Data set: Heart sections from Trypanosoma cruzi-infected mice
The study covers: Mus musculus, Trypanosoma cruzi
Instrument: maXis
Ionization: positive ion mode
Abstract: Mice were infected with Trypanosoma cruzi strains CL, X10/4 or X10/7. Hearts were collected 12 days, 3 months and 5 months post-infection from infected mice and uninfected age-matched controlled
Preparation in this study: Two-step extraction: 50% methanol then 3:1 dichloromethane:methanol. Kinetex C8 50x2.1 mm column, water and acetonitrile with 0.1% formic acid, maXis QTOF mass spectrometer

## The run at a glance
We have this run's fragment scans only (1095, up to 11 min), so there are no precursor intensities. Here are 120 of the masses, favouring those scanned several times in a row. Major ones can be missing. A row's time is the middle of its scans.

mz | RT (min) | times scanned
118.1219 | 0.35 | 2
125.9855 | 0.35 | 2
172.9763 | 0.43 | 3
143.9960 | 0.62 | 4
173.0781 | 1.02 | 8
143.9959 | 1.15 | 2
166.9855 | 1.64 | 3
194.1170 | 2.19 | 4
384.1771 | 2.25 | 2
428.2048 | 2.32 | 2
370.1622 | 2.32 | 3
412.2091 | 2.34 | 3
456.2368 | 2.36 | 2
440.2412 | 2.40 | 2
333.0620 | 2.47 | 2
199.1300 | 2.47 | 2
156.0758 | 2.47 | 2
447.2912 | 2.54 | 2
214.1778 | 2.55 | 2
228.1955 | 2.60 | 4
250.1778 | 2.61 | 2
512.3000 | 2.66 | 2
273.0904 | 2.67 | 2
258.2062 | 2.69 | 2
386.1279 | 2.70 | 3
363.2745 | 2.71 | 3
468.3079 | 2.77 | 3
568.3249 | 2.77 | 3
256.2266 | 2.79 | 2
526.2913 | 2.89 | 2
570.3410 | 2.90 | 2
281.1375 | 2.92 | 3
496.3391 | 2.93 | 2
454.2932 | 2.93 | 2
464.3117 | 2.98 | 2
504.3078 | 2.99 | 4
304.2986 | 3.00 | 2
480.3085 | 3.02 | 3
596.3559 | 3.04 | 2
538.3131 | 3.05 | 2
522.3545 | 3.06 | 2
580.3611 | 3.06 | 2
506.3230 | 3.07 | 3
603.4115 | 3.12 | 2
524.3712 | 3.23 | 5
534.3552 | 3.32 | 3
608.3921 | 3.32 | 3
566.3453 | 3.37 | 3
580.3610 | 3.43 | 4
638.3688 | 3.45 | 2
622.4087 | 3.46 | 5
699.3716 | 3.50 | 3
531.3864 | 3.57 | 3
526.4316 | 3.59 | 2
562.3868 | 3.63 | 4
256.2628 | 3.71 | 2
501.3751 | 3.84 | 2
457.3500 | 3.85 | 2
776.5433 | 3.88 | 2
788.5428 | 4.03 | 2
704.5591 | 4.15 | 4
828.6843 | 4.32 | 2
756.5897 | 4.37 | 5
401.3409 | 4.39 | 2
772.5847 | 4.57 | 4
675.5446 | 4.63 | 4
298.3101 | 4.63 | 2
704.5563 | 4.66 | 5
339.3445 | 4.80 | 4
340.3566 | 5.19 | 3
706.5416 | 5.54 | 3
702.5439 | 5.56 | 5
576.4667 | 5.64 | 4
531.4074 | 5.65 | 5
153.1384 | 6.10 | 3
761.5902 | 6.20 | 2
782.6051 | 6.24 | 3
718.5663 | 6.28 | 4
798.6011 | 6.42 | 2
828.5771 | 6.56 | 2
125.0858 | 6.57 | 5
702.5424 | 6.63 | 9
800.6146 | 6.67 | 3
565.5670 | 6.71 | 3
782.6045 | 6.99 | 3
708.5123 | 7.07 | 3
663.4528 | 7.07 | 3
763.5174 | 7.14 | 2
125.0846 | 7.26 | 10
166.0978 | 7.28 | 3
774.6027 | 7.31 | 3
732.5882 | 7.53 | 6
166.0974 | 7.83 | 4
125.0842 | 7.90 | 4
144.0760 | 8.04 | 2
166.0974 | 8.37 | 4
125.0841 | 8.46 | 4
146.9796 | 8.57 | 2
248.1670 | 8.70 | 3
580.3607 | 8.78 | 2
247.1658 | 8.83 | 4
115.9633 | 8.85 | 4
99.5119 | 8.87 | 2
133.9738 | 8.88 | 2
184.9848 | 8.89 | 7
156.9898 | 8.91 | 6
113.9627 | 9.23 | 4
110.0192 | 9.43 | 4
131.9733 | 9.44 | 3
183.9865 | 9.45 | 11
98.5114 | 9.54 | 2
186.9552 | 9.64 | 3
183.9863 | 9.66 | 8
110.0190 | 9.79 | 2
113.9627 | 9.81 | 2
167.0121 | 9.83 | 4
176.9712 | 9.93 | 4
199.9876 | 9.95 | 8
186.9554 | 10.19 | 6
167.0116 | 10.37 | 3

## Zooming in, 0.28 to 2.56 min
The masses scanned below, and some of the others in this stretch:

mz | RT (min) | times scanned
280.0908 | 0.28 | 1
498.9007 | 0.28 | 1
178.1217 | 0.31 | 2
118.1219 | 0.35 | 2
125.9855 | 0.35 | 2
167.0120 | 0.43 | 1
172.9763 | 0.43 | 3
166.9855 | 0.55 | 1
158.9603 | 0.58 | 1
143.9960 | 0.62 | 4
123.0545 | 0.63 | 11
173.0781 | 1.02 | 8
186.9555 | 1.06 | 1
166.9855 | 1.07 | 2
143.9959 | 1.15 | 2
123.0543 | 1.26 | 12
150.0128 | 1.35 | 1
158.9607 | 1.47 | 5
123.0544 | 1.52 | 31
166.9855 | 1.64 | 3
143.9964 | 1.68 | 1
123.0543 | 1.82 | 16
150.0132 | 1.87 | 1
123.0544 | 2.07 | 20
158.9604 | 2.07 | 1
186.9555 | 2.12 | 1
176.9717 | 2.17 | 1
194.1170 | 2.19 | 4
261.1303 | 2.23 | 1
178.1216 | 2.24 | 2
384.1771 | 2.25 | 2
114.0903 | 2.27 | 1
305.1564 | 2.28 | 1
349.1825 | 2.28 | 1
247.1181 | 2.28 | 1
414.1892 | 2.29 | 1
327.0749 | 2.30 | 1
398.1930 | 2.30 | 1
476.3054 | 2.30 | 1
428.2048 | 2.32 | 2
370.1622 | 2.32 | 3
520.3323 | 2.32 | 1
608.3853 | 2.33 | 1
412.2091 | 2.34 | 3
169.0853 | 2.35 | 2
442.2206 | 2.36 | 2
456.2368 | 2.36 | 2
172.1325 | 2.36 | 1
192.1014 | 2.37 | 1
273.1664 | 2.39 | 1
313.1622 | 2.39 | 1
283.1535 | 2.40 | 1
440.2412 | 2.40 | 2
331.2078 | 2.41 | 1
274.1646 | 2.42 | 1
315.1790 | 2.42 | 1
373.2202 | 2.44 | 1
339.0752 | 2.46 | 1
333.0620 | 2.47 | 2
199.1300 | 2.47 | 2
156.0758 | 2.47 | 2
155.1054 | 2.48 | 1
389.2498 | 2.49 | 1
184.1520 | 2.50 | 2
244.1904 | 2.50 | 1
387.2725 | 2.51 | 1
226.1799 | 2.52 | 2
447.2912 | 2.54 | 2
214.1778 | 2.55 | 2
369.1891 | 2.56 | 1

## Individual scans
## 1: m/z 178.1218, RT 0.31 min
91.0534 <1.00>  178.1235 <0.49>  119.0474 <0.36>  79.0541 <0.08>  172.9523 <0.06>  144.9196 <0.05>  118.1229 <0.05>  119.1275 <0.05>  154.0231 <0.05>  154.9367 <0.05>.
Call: Ion formula C11H16NO+; adduct and structure open. This scan alone may not settle the call. (p = 0.98).
Peak assignments:
  79.0541 C6H7+ loss of C5H9NO
  91.0534 C7H7+ loss of C4H9NO
  119.0474 C8H7O+ loss of C3H9N
  178.1235 C11H16NO+ precursor
Possible structures for C11H16NO [M]+ (probability):
  (2-formylphenyl)methyl-trimethylazanium, C[N+](C)(C)Cc1ccccc1C=O, p=0.18
  trimethyl(phenacyl)azanium, C[N+](C)(C)CC(=O)c1ccccc1, p=0.16
  trimethyl-(4-methylbenzoyl)azanium, Cc1ccc(C(=O)[N+](C)(C)C)cc1, p=0.10
  not listed, p=0.56

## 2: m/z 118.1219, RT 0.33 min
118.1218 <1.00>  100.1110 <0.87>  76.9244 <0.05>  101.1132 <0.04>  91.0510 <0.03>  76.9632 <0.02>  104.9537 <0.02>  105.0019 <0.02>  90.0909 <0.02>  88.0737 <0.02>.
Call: Tentatively N,N-Diethylethanolamine, CCN(CC)CCO (C6H15NO, [M+H]+). (p = 0.60).
Peak assignments:
  100.1110 C6H14N+ loss of H2O
  118.1218 C6H16NO+ precursor
Possible structures for C6H15NO [M+H]+ (probability):
  N,N-Diethylethanolamine, CCN(CC)CCO, p=0.60
  not listed, p=0.40

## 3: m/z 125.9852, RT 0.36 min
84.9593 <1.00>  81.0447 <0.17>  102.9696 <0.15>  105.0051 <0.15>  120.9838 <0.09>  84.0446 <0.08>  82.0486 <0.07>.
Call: Likely calcium adduct ion: CaC3H4NO2+. (p = 0.89)

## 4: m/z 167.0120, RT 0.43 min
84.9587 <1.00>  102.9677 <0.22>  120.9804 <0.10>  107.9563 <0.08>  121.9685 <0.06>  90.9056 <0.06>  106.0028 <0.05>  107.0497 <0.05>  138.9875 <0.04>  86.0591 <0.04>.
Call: Likely inorganic or metal-containing ion. (p = 0.80)

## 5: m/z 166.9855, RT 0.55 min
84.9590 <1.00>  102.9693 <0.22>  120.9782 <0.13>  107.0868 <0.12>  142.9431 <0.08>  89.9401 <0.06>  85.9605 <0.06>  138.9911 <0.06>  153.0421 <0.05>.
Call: Likely inorganic or metal-containing ion. (p = 0.80)

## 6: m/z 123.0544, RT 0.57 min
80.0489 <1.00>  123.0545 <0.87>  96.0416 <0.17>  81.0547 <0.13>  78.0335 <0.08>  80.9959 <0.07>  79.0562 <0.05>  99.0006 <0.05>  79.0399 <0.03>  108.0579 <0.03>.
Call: [M+H]+ of C6H6N2O, probably Nicotinamide, NC(=O)c1cccnc1. This scan alone may not settle the call. (p = 0.85).
Peak assignments:
  78.0335 C5H4N+ loss of CH3NO
  80.0489 C5H6N+ loss of HNCO
  123.0545 C6H7N2O+ precursor
Possible structures for C6H6N2O [M+H]+ (probability):
  Nicotinamide, NC(=O)c1cccnc1, p=0.85
  not listed, p=0.15

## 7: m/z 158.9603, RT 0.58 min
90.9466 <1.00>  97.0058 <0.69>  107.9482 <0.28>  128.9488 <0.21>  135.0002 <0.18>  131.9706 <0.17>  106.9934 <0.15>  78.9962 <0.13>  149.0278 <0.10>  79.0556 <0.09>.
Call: Likely inorganic or metal-containing ion. (p = 0.80)

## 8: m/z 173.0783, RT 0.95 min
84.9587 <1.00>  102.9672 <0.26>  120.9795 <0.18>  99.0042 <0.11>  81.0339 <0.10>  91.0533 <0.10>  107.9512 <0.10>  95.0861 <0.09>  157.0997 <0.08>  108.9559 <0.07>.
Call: Likely inorganic or metal-containing ion. This scan alone may not settle the call. (p = 0.75)

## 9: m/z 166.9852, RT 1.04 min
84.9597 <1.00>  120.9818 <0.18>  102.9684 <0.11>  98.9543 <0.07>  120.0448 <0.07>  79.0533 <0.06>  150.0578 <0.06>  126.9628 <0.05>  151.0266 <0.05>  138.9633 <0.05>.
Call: Likely inorganic or metal-containing ion. This scan alone may not settle the call. (p = 0.72)

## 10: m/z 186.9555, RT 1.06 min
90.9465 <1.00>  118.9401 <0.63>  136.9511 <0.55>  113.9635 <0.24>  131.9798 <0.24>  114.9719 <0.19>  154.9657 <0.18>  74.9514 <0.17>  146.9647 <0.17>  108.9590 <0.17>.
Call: Likely inorganic or metal-containing ion. This scan alone may not settle the call. (p = 0.78)

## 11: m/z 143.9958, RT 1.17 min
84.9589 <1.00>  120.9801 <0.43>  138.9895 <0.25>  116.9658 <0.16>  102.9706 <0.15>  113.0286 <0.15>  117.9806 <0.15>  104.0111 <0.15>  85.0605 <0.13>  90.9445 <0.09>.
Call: Likely inorganic or metal-containing ion. (p = 0.80)

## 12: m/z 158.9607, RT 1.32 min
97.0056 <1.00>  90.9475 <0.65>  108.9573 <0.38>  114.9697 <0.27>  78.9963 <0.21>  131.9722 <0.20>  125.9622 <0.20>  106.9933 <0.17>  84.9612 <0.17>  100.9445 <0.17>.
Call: Likely inorganic or metal-containing ion. This scan alone may not settle the call. (p = 0.78)

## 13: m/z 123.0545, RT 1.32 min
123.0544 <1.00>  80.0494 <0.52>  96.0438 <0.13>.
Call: [M+H]+ of C6H6N2O; a weak lead is Nicotinamide, NC(=O)c1cccnc1 or something close to it. (p = 0.57).
Peak assignments:
  80.0494 C5H6N+ loss of HNCO
  96.0438 C5H6NO+ loss of HCN
  123.0544 C6H7N2O+ precursor
Possible structures for C6H6N2O [M+H]+ (probability):
  Nicotinamide, NC(=O)c1cccnc1, p=0.40
  Isonicotinamide, NC(=O)c1ccncc1, p=0.05
  not listed, p=0.55

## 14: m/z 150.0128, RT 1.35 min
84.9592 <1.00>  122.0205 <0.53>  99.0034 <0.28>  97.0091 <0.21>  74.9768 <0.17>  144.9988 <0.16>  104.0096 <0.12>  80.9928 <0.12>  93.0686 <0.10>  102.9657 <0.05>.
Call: Likely inorganic or metal-containing ion. This scan alone may not settle the call. (p = 0.61)

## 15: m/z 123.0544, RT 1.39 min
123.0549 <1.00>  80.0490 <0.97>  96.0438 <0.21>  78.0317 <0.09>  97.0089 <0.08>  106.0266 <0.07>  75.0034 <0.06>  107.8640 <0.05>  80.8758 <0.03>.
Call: [M+H]+ of C6H6N2O, probably Nicotinamide, NC(=O)c1cccnc1. (p = 0.88).
Peak assignments:
  78.0317 C5H4N+ loss of CH3NO
  80.0490 C5H6N+ loss of HNCO
  96.0438 C5H6NO+ loss of HCN
  106.0266 C6H4NO+ loss of NH3
  123.0549 C6H7N2O+ precursor
Possible structures for C6H6N2O [M+H]+ (probability):
  Nicotinamide, NC(=O)c1cccnc1, p=0.88
  not listed, p=0.12

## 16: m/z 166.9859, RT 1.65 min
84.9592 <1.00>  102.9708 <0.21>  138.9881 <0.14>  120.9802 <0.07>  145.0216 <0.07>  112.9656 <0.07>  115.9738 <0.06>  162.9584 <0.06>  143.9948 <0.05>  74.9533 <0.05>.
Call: Likely inorganic or metal-containing ion. (p = 0.80)

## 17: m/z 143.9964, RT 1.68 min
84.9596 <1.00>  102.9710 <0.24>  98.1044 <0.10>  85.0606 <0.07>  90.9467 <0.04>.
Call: Likely inorganic or metal-containing ion. This scan alone may not settle the call. (p = 0.75)

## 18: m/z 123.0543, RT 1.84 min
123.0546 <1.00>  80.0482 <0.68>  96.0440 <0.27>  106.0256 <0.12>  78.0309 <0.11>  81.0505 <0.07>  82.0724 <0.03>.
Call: Nicotinamide, NC(=O)c1cccnc1; C6H6N2O, [M+H]+. No standard was run. (p = 0.90).
Peak assignments:
  80.0482 C5H6N+ loss of HNCO
  96.0440 C5H6NO+ loss of HCN
  123.0546 C6H7N2O+ precursor
Possible structures for C6H6N2O [M+H]+ (probability):
  Nicotinamide, NC(=O)c1cccnc1, p=0.90
  not listed, p=0.10

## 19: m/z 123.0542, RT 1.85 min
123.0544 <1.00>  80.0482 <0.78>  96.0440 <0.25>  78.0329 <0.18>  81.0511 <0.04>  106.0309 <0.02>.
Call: Nicotinamide, NC(=O)c1cccnc1; C6H6N2O, [M+H]+. No standard was run. (p = 0.91).
Peak assignments:
  78.0329 C5H4N+ loss of CH3NO
  80.0482 C5H6N+ loss of HNCO
  96.0440 C5H6NO+ loss of HCN
  123.0544 C6H7N2O+ precursor
Possible structures for C6H6N2O [M+H]+ (probability):
  Nicotinamide, NC(=O)c1cccnc1, p=0.91
  not listed, p=0.09

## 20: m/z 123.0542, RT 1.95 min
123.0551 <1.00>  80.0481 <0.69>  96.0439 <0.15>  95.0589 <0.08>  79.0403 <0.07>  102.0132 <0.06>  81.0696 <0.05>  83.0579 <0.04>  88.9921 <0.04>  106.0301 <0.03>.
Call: [M+H]+ of C6H6N2O, probably Nicotinamide, NC(=O)c1cccnc1. (p = 0.84).
Peak assignments:
  80.0481 C5H6N+ loss of HNCO
  95.0589 C5H7N2+ loss of CO
  96.0439 C5H6NO+ loss of HCN
  123.0551 C6H7N2O+ precursor
Possible structures for C6H6N2O [M+H]+ (probability):
  Nicotinamide, NC(=O)c1cccnc1, p=0.84
  not listed, p=0.16

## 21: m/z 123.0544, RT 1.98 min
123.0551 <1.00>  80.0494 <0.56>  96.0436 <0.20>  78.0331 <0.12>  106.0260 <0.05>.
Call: Nicotinamide, NC(=O)c1cccnc1; C6H6N2O, [M+H]+. No standard was run. (p = 0.90). Class: Pyridines and derivatives.
Peak assignments:
  78.0331 C5H4N+ loss of CH3NO
  80.0494 C5H6N+ loss of HNCO
  96.0436 C5H6NO+ loss of HCN
  123.0551 C6H7N2O+ precursor
Possible structures for C6H6N2O [M+H]+ (probability):
  Nicotinamide, NC(=O)c1cccnc1, p=0.90
  not listed, p=0.10

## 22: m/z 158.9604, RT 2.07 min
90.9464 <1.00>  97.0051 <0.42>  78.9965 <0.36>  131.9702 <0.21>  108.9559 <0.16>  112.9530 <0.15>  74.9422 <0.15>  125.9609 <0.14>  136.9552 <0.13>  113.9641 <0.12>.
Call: Likely inorganic or metal-containing ion. (p = 0.80)

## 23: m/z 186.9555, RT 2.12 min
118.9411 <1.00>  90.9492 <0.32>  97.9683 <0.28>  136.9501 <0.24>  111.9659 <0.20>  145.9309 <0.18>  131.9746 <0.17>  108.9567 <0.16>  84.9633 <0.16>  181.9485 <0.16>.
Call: Likely inorganic or metal-containing ion. This scan alone may not settle the call. (p = 0.78)

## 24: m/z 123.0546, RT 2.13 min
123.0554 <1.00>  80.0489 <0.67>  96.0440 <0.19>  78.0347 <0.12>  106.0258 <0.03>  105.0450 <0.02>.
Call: Nicotinamide, NC(=O)c1cccnc1; C6H6N2O, [M+H]+. No standard was run. (p = 0.91).
Peak assignments:
  78.0347 C5H4N+ loss of CH3NO
  80.0489 C5H6N+ loss of HNCO
  96.0440 C5H6NO+ loss of HCN
  123.0554 C6H7N2O+ precursor
Possible structures for C6H6N2O [M+H]+ (probability):
  Nicotinamide, NC(=O)c1cccnc1, p=0.91
  not listed, p=0.09

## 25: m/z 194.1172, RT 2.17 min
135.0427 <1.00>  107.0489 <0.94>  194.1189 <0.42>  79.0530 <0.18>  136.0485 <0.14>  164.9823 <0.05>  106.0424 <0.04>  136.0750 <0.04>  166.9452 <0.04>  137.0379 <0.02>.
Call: Ion formula C11H16NO2+; adduct and structure open. (p = 1.00).
Peak assignments:
  79.0530 C6H7+ loss of C5H9NO2
  107.0489 C7H7O+ loss of C4H9NO
  135.0427 C8H7O2+ loss of C3H9N
Possible structures (probability):
  (4-carboxyphenyl)methyl-trimethylazanium, C[N+](C)(C)Cc1ccc(C(=O)O)cc1 as [M]+, p=0.14
  2-phenyl-2-(trimethylazaniumyl)acetate, C[N+](C)(C)C(C(=O)[O-])c1ccccc1 as [M+H]+, p=0.03
  C[N+](C)(C)CC(=O)c1ccc(O)cc1 as [M]+ (in silico), p=0.03
  not listed, p=0.80

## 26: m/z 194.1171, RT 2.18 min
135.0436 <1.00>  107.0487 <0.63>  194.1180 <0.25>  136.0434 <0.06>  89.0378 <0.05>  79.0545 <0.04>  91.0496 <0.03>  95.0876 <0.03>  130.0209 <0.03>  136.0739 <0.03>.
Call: Ion formula C11H16NO2+; adduct and structure open. (p = 1.00).
Peak assignments:
  79.0545 C6H7+ loss of C5H9NO2
  89.0378 C7H5+ loss of C4H11NO2
  107.0487 C7H7O+ loss of C4H9NO
  135.0436 C8H7O2+ loss of C3H9N
  194.1180 C11H16NO2+ precursor
Possible structures (probability):
  (4-carboxyphenyl)methyl-trimethylazanium, C[N+](C)(C)Cc1ccc(C(=O)O)cc1 as [M]+, p=0.14
  2-phenyl-2-(trimethylazaniumyl)acetate, C[N+](C)(C)C(C(=O)[O-])c1ccccc1 as [M+H]+, p=0.03
  C[N+](C)(C)CC(=O)c1ccc(O)cc1 as [M]+ (in silico), p=0.03
  not listed, p=0.80

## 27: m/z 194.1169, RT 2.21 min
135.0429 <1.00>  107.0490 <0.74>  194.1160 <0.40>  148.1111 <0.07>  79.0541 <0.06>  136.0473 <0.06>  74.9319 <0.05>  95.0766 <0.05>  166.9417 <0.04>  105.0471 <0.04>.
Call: Ion formula C11H16NO2+; adduct and structure open. (p = 1.00).
Peak assignments:
  79.0541 C6H7+ loss of C5H9NO2
  107.0490 C7H7O+ loss of C4H9NO
  135.0429 C8H7O2+ loss of C3H9N
  148.1111 C10H14N+ loss of CH2O2
  194.1160 C11H16NO2+ precursor
Possible structures (probability):
  (4-carboxyphenyl)methyl-trimethylazanium, C[N+](C)(C)Cc1ccc(C(=O)O)cc1 as [M]+, p=0.14
  2-phenyl-2-(trimethylazaniumyl)acetate, C[N+](C)(C)C(C(=O)[O-])c1ccccc1 as [M+H]+, p=0.03
  C[N+](C)(C)CC(=O)c1ccc(O)cc1 as [M]+ (in silico), p=0.03
  not listed, p=0.80

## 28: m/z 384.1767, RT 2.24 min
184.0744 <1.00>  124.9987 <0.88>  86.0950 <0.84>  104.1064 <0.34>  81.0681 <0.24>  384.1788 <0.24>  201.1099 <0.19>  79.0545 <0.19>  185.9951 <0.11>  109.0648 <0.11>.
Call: A weak lead: LPC 7:1;O, C15H30NO8P, [M+H]+. (p = 0.55).
Peak assignments:
  79.0545 C6H7+
  81.0681 C6H9+
  86.0950 C5H12N+
  104.1064 C5H14NO+
  109.0648 C7H9O+
  185.9951 C6H5NO4P+
  201.1099 C10H17O4+ loss of C5H14NO4P
  384.1788 C15H31NO8P+ precursor

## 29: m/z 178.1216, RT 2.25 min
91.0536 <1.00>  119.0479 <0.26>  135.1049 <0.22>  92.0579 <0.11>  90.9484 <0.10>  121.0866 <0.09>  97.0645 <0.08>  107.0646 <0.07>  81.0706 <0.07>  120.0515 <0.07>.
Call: Ion formula C11H16NO+; adduct and structure open. (p = 0.99).
Peak assignments:
  81.0706 C6H9+ loss of C5H7NO
  91.0536 C7H7+ loss of C4H9NO
  97.0645 C6H9O+ loss of C5H7N
  119.0479 C8H7O+ loss of C3H9N
Possible structures for C11H16NO [M]+ (probability):
  (2-formylphenyl)methyl-trimethylazanium, C[N+](C)(C)Cc1ccccc1C=O, p=0.38
  (4-formylphenyl)methyl-trimethylazanium, C[N+](C)(C)Cc1ccc(C=O)cc1, p=0.25
  trimethyl-(2-oxo-1-phenylethyl)azanium, C[N+](C)(C)C(C=O)c1ccccc1, p=0.05
  trimethyl(phenacyl)azanium, C[N+](C)(C)CC(=O)c1ccccc1, p=0.05
  not listed, p=0.27

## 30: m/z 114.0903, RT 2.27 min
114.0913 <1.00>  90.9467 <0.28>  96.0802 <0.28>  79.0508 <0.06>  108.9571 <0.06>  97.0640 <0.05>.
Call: Ion formula C6H12NO+; adduct and structure open. This scan alone may not settle the call.

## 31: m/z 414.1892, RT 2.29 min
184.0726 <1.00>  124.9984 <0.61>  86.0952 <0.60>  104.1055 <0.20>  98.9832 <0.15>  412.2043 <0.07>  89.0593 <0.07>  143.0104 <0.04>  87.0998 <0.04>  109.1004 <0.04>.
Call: A weak lead: LPC 8:1;O2, C16H32NO9P, [M+H]+. (p = 0.64).
Peak assignments:
  86.0952 C5H12N+
  89.0593 C4H9O2+
  98.9832 H4O4P+
  104.1055 C5H14NO+
  109.1004 C8H13+

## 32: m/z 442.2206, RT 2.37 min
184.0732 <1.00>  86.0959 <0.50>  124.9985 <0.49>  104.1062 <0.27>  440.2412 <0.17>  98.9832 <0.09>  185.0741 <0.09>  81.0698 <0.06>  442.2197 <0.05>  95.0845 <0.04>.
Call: C18H37NO9P+; most likely C18H36NO9P as [M+H]+. No structure assigned. (p = 0.96).
Peak assignments:
  81.0698 C6H9+
  86.0959 C5H12N+
  95.0845 C7H11+
  98.9832 H4O4P+
  104.1062 C5H14NO+
  442.2197 C18H37NO9P+ precursor

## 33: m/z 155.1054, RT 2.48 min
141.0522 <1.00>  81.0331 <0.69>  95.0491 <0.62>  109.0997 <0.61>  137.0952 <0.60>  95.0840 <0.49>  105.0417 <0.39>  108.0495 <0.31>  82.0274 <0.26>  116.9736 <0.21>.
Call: Losses from the precursor: CH2O2 to 109.0997, C2H4O2 to 95.0840.

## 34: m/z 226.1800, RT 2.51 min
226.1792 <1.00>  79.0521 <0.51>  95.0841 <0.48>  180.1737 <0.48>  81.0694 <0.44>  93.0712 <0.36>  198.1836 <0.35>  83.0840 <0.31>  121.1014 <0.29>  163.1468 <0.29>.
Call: Ion formula C13H24NO2+; adduct and structure open. (p = 1.00).
Peak assignments:
  79.0521 C6H7+ loss of C7H17NO2
  81.0694 C6H9+ loss of C7H15NO2
  83.0840 C6H11+ loss of C7H13NO2
  95.0841 C7H11+ loss of C6H13NO2
  121.1014 C9H13+ loss of C4H11NO2
  163.1468 C12H19+ loss of CH5NO2
  180.1737 C12H22N+ loss of CH2O2
  198.1836 C12H24NO+ loss of CO
  226.1792 C13H24NO2+ precursor

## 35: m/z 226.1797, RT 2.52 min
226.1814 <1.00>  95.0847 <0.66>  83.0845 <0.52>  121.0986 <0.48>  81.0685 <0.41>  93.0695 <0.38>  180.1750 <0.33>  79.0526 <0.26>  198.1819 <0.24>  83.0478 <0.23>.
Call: Tentative composition C13H24NO2+. (p = 0.54).
Peak assignments:
  79.0526 C6H7+ loss of C7H17NO2
  81.0685 C6H9+ loss of C7H15NO2
  83.0478 C5H7O+ loss of C8H17NO
  83.0845 C6H11+ loss of C7H13NO2
  93.0695 C7H9+ loss of C6H15NO2
  95.0847 C7H11+ loss of C6H13NO2
  180.1750 C12H22N+ loss of CH2O2
  226.1814 C13H24NO2+ precursor

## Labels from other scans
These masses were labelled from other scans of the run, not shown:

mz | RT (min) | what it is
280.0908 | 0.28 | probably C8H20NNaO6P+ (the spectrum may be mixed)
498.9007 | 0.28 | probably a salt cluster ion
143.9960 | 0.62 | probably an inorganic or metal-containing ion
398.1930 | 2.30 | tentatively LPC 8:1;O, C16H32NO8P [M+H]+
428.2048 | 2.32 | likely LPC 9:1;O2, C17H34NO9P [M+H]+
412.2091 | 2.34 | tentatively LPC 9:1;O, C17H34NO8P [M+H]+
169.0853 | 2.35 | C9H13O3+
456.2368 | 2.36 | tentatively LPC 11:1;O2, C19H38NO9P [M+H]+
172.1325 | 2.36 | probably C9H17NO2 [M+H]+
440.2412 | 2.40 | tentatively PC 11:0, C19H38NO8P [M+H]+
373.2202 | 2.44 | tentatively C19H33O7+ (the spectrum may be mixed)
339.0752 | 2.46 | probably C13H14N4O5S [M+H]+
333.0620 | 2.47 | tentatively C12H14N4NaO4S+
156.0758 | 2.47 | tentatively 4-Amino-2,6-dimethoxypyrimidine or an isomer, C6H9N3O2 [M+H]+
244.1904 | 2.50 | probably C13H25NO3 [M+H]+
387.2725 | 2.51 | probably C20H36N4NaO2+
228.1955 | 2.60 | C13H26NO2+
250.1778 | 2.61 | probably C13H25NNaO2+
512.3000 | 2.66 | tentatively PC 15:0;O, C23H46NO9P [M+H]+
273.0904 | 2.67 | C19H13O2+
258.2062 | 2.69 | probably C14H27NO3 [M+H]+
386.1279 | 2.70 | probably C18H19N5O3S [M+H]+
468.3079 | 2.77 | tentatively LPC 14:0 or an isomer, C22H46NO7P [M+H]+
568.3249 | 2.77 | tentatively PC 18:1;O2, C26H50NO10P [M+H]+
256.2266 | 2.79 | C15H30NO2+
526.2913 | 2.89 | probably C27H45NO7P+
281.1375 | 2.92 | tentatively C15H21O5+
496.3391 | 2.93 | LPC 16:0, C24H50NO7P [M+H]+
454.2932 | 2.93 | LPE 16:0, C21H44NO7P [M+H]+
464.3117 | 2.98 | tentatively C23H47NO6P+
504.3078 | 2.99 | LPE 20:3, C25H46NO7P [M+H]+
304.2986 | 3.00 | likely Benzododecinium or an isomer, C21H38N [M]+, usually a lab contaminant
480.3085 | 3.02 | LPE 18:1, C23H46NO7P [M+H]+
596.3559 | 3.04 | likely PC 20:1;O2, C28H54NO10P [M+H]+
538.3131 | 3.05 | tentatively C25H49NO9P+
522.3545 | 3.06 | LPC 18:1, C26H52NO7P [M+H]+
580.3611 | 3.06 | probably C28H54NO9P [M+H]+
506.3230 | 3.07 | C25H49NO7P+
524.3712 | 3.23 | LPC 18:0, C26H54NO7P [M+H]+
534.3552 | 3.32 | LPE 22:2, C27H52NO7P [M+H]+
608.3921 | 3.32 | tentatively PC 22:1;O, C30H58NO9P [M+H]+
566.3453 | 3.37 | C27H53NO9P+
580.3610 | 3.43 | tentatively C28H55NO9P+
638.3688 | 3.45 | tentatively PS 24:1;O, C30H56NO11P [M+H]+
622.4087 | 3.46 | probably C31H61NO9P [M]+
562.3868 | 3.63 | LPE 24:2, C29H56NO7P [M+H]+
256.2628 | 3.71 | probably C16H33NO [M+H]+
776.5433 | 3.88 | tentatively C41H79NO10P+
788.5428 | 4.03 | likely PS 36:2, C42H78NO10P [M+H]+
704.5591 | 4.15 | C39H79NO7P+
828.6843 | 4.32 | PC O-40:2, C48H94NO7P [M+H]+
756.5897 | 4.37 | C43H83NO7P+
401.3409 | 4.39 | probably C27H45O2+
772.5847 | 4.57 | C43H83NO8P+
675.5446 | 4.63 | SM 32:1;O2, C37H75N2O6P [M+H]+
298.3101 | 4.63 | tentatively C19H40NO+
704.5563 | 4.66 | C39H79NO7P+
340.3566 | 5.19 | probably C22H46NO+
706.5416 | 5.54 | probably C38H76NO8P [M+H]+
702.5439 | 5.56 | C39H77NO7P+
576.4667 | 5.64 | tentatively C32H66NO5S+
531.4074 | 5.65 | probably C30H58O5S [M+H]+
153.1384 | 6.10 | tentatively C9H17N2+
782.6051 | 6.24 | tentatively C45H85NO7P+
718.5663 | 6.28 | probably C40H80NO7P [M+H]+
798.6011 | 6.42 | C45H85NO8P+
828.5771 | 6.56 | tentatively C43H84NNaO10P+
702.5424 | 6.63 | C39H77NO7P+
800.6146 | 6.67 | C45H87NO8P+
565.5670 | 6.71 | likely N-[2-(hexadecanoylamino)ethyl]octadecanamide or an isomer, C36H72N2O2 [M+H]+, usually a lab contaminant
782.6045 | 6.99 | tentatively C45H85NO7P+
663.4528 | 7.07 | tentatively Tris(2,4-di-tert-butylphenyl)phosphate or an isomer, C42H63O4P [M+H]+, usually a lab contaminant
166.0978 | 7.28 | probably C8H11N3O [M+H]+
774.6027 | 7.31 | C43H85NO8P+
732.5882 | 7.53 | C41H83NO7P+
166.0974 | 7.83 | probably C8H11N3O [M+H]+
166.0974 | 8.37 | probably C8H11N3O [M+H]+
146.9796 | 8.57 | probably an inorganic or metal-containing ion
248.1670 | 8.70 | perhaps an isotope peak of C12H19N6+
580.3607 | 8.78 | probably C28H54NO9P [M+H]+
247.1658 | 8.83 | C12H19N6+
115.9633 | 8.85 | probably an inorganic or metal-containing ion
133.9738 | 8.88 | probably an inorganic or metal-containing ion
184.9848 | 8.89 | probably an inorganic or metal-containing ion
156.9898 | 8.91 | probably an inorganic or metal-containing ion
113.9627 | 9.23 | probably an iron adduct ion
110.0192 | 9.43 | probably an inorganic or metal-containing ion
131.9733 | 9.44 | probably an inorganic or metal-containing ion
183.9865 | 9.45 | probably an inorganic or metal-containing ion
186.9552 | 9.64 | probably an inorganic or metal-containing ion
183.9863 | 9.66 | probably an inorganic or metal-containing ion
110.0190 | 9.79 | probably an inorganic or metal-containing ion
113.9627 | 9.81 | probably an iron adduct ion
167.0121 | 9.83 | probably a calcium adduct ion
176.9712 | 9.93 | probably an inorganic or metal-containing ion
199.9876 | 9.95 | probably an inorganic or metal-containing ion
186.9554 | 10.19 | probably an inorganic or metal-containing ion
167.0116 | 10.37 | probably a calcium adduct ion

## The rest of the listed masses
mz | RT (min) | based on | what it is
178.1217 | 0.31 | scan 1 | probably C11H16NO+
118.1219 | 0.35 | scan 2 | tentatively N,N-Diethylethanolamine, C6H15NO [M+H]+, usually a lab contaminant
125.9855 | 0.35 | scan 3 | probably a calcium adduct ion
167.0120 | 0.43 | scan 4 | probably an inorganic or metal-containing ion
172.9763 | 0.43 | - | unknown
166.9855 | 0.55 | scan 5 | probably an inorganic or metal-containing ion
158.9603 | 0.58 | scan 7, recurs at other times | probably an inorganic or metal-containing ion (perhaps background, or a peak's tail)
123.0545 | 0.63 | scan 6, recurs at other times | likely Nicotinamide, C6H6N2O [M+H]+ (perhaps background, or a peak's tail)
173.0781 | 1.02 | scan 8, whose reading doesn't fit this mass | unknown
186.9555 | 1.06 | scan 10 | probably an inorganic or metal-containing ion
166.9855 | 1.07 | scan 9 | probably an inorganic or metal-containing ion
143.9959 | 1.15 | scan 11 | probably an inorganic or metal-containing ion
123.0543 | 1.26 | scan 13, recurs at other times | tentatively Nicotinamide or an isomer, C6H6N2O [M+H]+ (perhaps background, or a peak's tail)
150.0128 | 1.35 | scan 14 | probably an inorganic or metal-containing ion
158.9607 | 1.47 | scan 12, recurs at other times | probably an inorganic or metal-containing ion (perhaps background, or a peak's tail)
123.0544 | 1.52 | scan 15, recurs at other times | likely Nicotinamide, C6H6N2O [M+H]+ (perhaps background, or a peak's tail)
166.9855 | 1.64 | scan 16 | probably an inorganic or metal-containing ion
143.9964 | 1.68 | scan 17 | probably an inorganic or metal-containing ion
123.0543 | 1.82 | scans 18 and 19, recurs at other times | Nicotinamide, C6H6N2O [M+H]+ (perhaps background, or a peak's tail)
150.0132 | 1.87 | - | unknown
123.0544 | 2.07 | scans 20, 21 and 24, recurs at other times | likely Nicotinamide, C6H6N2O [M+H]+ (perhaps background, or a peak's tail)
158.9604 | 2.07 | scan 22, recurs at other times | probably an inorganic or metal-containing ion (perhaps background, or a peak's tail)
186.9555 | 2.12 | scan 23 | probably an inorganic or metal-containing ion
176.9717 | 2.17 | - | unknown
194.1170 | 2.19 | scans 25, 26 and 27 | C11H16NO2+
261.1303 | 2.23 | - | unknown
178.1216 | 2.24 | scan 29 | C11H16NO+
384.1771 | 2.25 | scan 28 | tentatively LPC 7:1;O, C15H30NO8P [M+H]+
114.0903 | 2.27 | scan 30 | probably C6H12NO+
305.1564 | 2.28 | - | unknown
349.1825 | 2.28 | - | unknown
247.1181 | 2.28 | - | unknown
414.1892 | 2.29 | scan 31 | tentatively LPC 8:1;O2, C16H32NO9P [M+H]+
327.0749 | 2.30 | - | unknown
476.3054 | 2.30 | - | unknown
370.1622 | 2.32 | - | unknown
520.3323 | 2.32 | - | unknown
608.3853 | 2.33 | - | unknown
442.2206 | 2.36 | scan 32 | probably C18H36NO9P [M+H]+
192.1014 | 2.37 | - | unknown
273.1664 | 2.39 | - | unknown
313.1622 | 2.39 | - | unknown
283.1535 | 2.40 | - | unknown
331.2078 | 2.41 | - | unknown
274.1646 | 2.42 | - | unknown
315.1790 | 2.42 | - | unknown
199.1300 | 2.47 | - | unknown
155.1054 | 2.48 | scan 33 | unknown
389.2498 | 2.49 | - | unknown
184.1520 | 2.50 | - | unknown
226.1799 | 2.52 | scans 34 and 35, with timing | probably [M+H-H2O]+ of the molecule that gives 244.1904 (C13H25NO3)
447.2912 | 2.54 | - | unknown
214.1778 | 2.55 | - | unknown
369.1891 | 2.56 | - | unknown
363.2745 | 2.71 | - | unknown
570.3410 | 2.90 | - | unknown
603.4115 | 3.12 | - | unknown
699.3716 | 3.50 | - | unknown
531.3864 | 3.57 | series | probably an ethoxylated polymer, one of a series 44.026 Da apart in neutral mass
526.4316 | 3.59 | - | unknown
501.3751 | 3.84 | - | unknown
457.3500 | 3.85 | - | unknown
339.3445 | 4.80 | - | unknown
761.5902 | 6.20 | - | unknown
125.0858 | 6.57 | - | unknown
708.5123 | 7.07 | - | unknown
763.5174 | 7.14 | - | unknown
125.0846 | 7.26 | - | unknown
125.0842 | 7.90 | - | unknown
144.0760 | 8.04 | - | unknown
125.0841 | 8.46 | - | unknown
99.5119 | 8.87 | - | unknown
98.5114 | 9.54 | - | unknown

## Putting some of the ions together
- At 2.50 min, 2 masses probably come from one molecule, C13H25NO3: 244.1904 [M+H]+ and 226.1799 [M+H-H2O]+.